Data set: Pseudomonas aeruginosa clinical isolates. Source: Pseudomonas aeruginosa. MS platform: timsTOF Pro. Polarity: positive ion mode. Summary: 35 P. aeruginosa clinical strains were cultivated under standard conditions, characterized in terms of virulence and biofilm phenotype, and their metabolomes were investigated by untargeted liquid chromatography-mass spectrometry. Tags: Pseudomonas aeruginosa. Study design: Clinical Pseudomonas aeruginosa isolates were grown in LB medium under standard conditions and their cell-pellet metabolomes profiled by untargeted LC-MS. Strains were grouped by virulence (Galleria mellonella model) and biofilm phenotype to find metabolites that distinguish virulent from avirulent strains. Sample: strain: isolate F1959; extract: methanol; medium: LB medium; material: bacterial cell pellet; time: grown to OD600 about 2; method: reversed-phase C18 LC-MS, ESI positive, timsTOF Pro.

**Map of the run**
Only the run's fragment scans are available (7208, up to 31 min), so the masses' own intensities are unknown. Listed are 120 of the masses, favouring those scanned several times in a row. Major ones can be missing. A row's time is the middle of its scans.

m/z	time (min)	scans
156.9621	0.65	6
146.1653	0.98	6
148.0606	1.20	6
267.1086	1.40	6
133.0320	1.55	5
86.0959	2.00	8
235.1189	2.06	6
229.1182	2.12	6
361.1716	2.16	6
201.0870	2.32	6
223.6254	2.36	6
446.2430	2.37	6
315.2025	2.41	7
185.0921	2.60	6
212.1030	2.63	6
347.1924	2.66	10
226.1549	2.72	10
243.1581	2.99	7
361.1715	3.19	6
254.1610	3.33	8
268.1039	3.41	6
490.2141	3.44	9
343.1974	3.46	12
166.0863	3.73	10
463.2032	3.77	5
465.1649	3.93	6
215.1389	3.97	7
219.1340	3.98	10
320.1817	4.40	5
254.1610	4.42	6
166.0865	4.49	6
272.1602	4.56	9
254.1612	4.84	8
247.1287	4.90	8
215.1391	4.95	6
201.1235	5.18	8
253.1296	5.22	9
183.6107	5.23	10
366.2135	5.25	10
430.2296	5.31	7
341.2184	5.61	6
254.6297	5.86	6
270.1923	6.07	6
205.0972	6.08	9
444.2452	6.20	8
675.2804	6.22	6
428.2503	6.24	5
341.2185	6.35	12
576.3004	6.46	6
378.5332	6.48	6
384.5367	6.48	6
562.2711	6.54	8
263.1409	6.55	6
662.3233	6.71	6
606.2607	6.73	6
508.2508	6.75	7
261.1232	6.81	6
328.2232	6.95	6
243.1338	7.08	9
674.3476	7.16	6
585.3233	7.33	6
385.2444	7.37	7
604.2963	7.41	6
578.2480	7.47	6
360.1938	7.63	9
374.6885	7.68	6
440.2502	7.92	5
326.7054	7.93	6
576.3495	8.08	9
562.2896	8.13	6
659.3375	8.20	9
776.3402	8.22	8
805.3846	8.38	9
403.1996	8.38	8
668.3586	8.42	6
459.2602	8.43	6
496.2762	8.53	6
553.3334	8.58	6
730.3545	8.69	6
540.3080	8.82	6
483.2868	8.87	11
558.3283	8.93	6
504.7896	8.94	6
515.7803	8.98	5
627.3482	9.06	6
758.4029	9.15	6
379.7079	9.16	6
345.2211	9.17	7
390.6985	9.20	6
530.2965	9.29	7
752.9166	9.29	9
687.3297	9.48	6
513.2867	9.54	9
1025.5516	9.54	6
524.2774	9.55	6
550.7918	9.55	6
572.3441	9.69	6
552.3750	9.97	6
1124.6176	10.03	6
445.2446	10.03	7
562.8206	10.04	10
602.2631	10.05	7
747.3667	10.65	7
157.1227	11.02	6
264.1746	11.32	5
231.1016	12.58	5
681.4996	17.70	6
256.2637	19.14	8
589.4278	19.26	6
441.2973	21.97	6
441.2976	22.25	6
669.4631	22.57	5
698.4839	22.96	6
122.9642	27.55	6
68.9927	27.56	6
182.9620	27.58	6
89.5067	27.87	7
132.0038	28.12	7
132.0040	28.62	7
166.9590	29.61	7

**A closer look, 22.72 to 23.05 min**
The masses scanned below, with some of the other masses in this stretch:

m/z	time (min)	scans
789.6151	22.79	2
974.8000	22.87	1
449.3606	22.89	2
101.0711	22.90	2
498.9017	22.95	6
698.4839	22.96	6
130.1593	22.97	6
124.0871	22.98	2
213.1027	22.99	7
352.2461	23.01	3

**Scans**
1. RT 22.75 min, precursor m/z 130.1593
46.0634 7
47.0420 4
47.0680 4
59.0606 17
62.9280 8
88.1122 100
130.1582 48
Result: The ion is C8H20N+. Confidence 0.99. Class: Organonitrogen compounds.
Peak assignments:
- 130.1582 = C8H20N+ precursor
- 88.1122 = C5H14N+ (C3H6 lost)

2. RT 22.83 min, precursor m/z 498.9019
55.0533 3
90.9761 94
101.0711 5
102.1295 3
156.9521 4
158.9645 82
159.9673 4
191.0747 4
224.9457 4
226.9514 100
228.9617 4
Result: Reads as salt cluster ion. Confidence 0.96.

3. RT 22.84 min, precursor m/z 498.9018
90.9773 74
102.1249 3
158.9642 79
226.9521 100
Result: Reads as salt cluster ion. Confidence 0.96.

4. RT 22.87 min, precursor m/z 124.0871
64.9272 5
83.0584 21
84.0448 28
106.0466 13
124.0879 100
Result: Tentative composition C6H10N3+.

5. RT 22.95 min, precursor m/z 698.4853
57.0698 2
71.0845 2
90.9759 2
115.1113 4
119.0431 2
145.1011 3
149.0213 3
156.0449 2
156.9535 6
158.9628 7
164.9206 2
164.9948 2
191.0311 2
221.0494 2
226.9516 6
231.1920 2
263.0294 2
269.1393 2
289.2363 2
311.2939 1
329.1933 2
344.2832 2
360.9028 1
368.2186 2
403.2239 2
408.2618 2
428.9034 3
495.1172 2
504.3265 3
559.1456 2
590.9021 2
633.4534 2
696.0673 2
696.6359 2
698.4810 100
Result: Fragments with one fitting formula: 145.1011 C11H13+, 57.0698 C4H9+. No confident formula. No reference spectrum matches.

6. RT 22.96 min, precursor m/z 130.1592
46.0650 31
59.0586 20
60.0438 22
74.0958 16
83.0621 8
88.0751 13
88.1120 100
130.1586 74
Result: The ion is C8H20N+. Confidence 0.99. Class: Organonitrogen compounds.
Peak assignments:
- 130.1586 = C8H20N+ precursor
- 88.1120 = C5H14N+ (C3H6 lost)
- 74.0958 = C4H12N+ (C4H8 lost)
- 46.0650 = C2H8N+ (C6H12 lost)

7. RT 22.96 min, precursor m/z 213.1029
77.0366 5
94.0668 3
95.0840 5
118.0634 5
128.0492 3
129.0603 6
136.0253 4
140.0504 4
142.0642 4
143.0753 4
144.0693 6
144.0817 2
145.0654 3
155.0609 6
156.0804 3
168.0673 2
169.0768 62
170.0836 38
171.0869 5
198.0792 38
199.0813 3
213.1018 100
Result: Formula C13H12N2O, ion [M+H]+. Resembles Harmine (COc1ccc2c(c1)[nH]c1c(C)nccc12) but not peak for peak; possibly an isomer.
Peak assignments:
- 213.1018 = C13H13N2O+ precursor
- 198.0792 = C12H10N2O+•
- 170.0836 = C11H10N2+•
- 169.0768 = C11H9N2+ (C2H4O lost)
- 155.0609 = C10H7N2+ (C3H6O lost)
- 144.0817 = C10H10N+ (C3H3NO lost)
- 128.0492 = C9H6N+ (C4H7NO lost)

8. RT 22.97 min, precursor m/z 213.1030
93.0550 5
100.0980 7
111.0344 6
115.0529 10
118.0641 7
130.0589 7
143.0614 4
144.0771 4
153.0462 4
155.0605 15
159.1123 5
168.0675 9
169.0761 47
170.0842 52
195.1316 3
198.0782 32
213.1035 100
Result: Likely Harmine, COc1ccc2c(c1)[nH]c1c(C)nccc12 (C13H12N2O, [M+H]+). Confidence 0.84. Class: Harmala alkaloids.
Structure candidates for C13H12N2O [M+H]+, most likely first:
- Harmine, COc1ccc2c(c1)[nH]c1c(C)nccc12, p=0.84
- not listed, p=0.16
Peak assignments:
- 213.1035 = C13H13N2O+ precursor
- 198.0782 = C12H10N2O+•
- 170.0842 = C11H10N2+•
- 169.0761 = C11H9N2+ (C2H4O lost)
- 168.0675 = C11H8N2+•
- 155.0605 = C10H7N2+ (C3H6O lost)
- 143.0614 = C9H7N2+ (C4H6O lost)

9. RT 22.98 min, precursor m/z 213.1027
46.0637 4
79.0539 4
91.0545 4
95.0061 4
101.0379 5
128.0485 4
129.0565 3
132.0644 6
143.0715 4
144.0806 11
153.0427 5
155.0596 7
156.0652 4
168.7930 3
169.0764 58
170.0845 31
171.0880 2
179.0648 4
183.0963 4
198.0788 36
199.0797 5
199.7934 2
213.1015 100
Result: Likely Harmine, COc1ccc2c(c1)[nH]c1c(C)nccc12 (C13H12N2O, [M+H]+). Confidence 0.85.
Structure candidates for C13H12N2O [M+H]+, most likely first:
- Harmine, COc1ccc2c(c1)[nH]c1c(C)nccc12, p=0.85
- not listed, p=0.15
Peak assignments:
- 213.1015 = C13H13N2O+ precursor
- 198.0788 = C12H10N2O+•
- 170.0845 = C11H10N2+•
- 169.0764 = C11H9N2+ (C2H4O lost)
- 155.0596 = C10H7N2+ (C3H6O lost)
- 144.0806 = C10H10N+ (C3H3NO lost)
- 101.0379 = C8H5+
- 91.0545 = C7H7+
- 79.0539 = C6H7+

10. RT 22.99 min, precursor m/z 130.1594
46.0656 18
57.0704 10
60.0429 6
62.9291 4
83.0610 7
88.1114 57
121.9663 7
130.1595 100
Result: The ion is C8H20N+. Confidence 0.99.
Peak assignments:
- 130.1595 = C8H20N+ precursor
- 88.1114 = C5H14N+ (C3H6 lost)
- 57.0704 = C4H9+ (C4H11N lost)
- 46.0656 = C2H8N+ (C6H12 lost)

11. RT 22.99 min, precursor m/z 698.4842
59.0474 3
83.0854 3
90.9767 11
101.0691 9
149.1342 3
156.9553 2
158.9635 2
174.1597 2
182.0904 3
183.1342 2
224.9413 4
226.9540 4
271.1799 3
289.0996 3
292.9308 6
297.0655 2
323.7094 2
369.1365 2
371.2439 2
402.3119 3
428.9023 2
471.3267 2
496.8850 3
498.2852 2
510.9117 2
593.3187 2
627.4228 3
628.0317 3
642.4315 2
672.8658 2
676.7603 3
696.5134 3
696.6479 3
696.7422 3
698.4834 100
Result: Fragments with one fitting formula: 174.1597 C8H20N3O+, 83.0854 C6H11+. No confident formula. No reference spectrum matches.

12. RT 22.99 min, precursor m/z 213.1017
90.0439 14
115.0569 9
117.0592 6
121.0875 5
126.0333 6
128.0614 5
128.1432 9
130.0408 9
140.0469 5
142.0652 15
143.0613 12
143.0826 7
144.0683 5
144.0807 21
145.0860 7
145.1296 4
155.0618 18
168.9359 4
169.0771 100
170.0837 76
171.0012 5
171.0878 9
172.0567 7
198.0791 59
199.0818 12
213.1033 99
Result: Ion C13H13N2O+, likely [M+H]+ of C13H12N2O; structure open. This scan alone may not settle the call. Confidence 0.88.
Structure candidates for C13H12N2O [M+H]+, most likely first:
- Harmine, COc1ccc2c(c1)[nH]c1c(C)nccc12, p=0.39
- 6-Methoxyharman, COc1ccc2[nH]c3c(C)nccc3c2c1, p=0.08
- 7-methoxy-1-methyl-2H-pyrido[3,4-b]indole, COc1ccc2c3cc[nH]c(C)c-3nc2c1, p=0.05
- not listed, p=0.48
Peak assignments:
- 213.1033 = C13H13N2O+ precursor
- 198.0791 = C12H10N2O+•
- 170.0837 = C11H10N2+•
- 169.0771 = C11H9N2+ (C2H4O lost)
- 144.0807 = C10H10N+ (C3H3NO lost)
- 143.0613 = C9H7N2+ (C4H6O lost)
- 142.0652 = C10H8N+ (C3H5NO lost)

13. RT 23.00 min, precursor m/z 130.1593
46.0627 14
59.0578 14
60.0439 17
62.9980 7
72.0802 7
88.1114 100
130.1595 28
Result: The ion is C8H20N+. Confidence 0.99. Class: Organonitrogen compounds.
Peak assignments:
- 130.1595 = C8H20N+ precursor
- 88.1114 = C5H14N+ (C3H6 lost)
- 72.0802 = C4H10N+ (C4H10 lost)

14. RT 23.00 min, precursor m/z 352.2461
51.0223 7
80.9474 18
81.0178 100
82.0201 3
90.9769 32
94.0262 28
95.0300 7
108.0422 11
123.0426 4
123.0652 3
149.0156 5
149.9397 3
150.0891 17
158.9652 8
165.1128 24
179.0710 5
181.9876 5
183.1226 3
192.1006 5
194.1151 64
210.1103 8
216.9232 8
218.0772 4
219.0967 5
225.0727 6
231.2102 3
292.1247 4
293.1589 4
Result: Ion C18H35NNaO4+, likely [M+Na]+ of C18H35NO4; structure open. Confidence 0.74.
Structure candidates for C18H35NO4 [M+Na]+, most likely first:
- CCCCCCCCC1OOC(CCCCCCCC(N)=O)O1 (in silico), p=0.19
- not listed, p=0.81
Peak assignments:
- 210.1103 = C9H17NNaO3+
- 194.1151 = C9H17NNaO2+
- 192.1006 = C9H15NNaO2+
- 165.1128 = C7H17O4+
- 150.0891 = C7H13NNaO+
- 108.0422 = C4H7NNaO+
- 94.0262 = C3H5NNaO+
- 51.0223 = C4H3+

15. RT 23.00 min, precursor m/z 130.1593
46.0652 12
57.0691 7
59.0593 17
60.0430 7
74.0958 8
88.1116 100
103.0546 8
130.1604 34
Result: The ion is C8H20N+. Confidence 0.99. Class: Organonitrogen compounds.
Peak assignments:
- 130.1604 = C8H20N+ precursor
- 88.1116 = C5H14N+ (C3H6 lost)
- 74.0958 = C4H12N+ (C4H8 lost)
- 57.0691 = C4H9+ (C4H11N lost)
- 46.0652 = C2H8N+ (C6H12 lost)

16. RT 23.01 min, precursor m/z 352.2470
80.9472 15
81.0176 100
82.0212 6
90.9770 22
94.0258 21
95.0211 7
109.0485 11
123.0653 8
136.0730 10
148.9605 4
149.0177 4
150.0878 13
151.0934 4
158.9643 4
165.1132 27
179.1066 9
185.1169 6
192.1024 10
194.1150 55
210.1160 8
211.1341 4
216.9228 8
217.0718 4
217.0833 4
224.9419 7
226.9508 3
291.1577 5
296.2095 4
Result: Ion C18H35NNaO4+, likely [M+Na]+ of C18H35NO4; structure open. Confidence 0.73.
Structure candidates for C18H35NO4 [M+Na]+, most likely first:
- CCCCCCCCC1OOC(CCCCCCCC(N)=O)O1 (in silico), p=0.19
- not listed, p=0.81
Peak assignments:
- 211.1341 = C12H19O3+
- 194.1150 = C9H17NNaO2+
- 185.1169 = C10H17O3+
- 179.1066 = C11H15O2+
- 165.1132 = C7H17O4+
- 136.0730 = C6H11NNaO+
- 123.0653 = C4H11O4+
- 94.0258 = C3H5NNaO+

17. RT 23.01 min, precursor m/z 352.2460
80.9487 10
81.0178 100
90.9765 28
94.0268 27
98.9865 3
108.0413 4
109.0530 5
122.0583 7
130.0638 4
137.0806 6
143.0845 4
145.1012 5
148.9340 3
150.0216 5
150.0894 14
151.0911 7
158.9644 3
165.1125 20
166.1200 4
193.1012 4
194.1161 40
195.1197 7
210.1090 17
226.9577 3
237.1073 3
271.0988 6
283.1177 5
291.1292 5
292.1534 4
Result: Ion C18H35NNaO4+, likely [M+Na]+ of C18H35NO4; structure open. Confidence 0.73.
Structure candidates for C18H35NO4 [M+Na]+, most likely first:
- CCCCCCCCC1OOC(CCCCCCCC(N)=O)O1 (in silico), p=0.19
- not listed, p=0.81
Peak assignments:
- 194.1161 = C9H17NNaO2+
- 166.1200 = C8H17NNaO+
- 165.1125 = C7H17O4+
- 150.0894 = C7H13NNaO+
- 145.1012 = C11H13+
- 137.0806 = C5H13O4+
- 122.0583 = C5H9NNaO+
- 108.0413 = C4H7NNaO+
- 94.0268 = C3H5NNaO+

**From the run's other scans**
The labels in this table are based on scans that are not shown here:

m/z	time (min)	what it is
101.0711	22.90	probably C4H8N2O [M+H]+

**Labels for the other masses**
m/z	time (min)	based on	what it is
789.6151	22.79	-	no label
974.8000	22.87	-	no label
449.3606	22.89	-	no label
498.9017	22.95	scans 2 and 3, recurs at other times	probably a salt cluster ion (perhaps background, or a peak's tail)
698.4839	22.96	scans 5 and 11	no label
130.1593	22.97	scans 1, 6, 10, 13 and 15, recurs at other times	C8H20N+ (perhaps background, or a peak's tail)
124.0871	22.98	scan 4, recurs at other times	tentatively C6H10N3+ (perhaps background, or a peak's tail)
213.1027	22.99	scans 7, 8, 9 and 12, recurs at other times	likely Harmine, C13H12N2O [M+H]+ (perhaps background, or a peak's tail)
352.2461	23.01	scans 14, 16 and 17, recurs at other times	probably C18H35NO4 [M+Na]+ (perhaps background, or a peak's tail)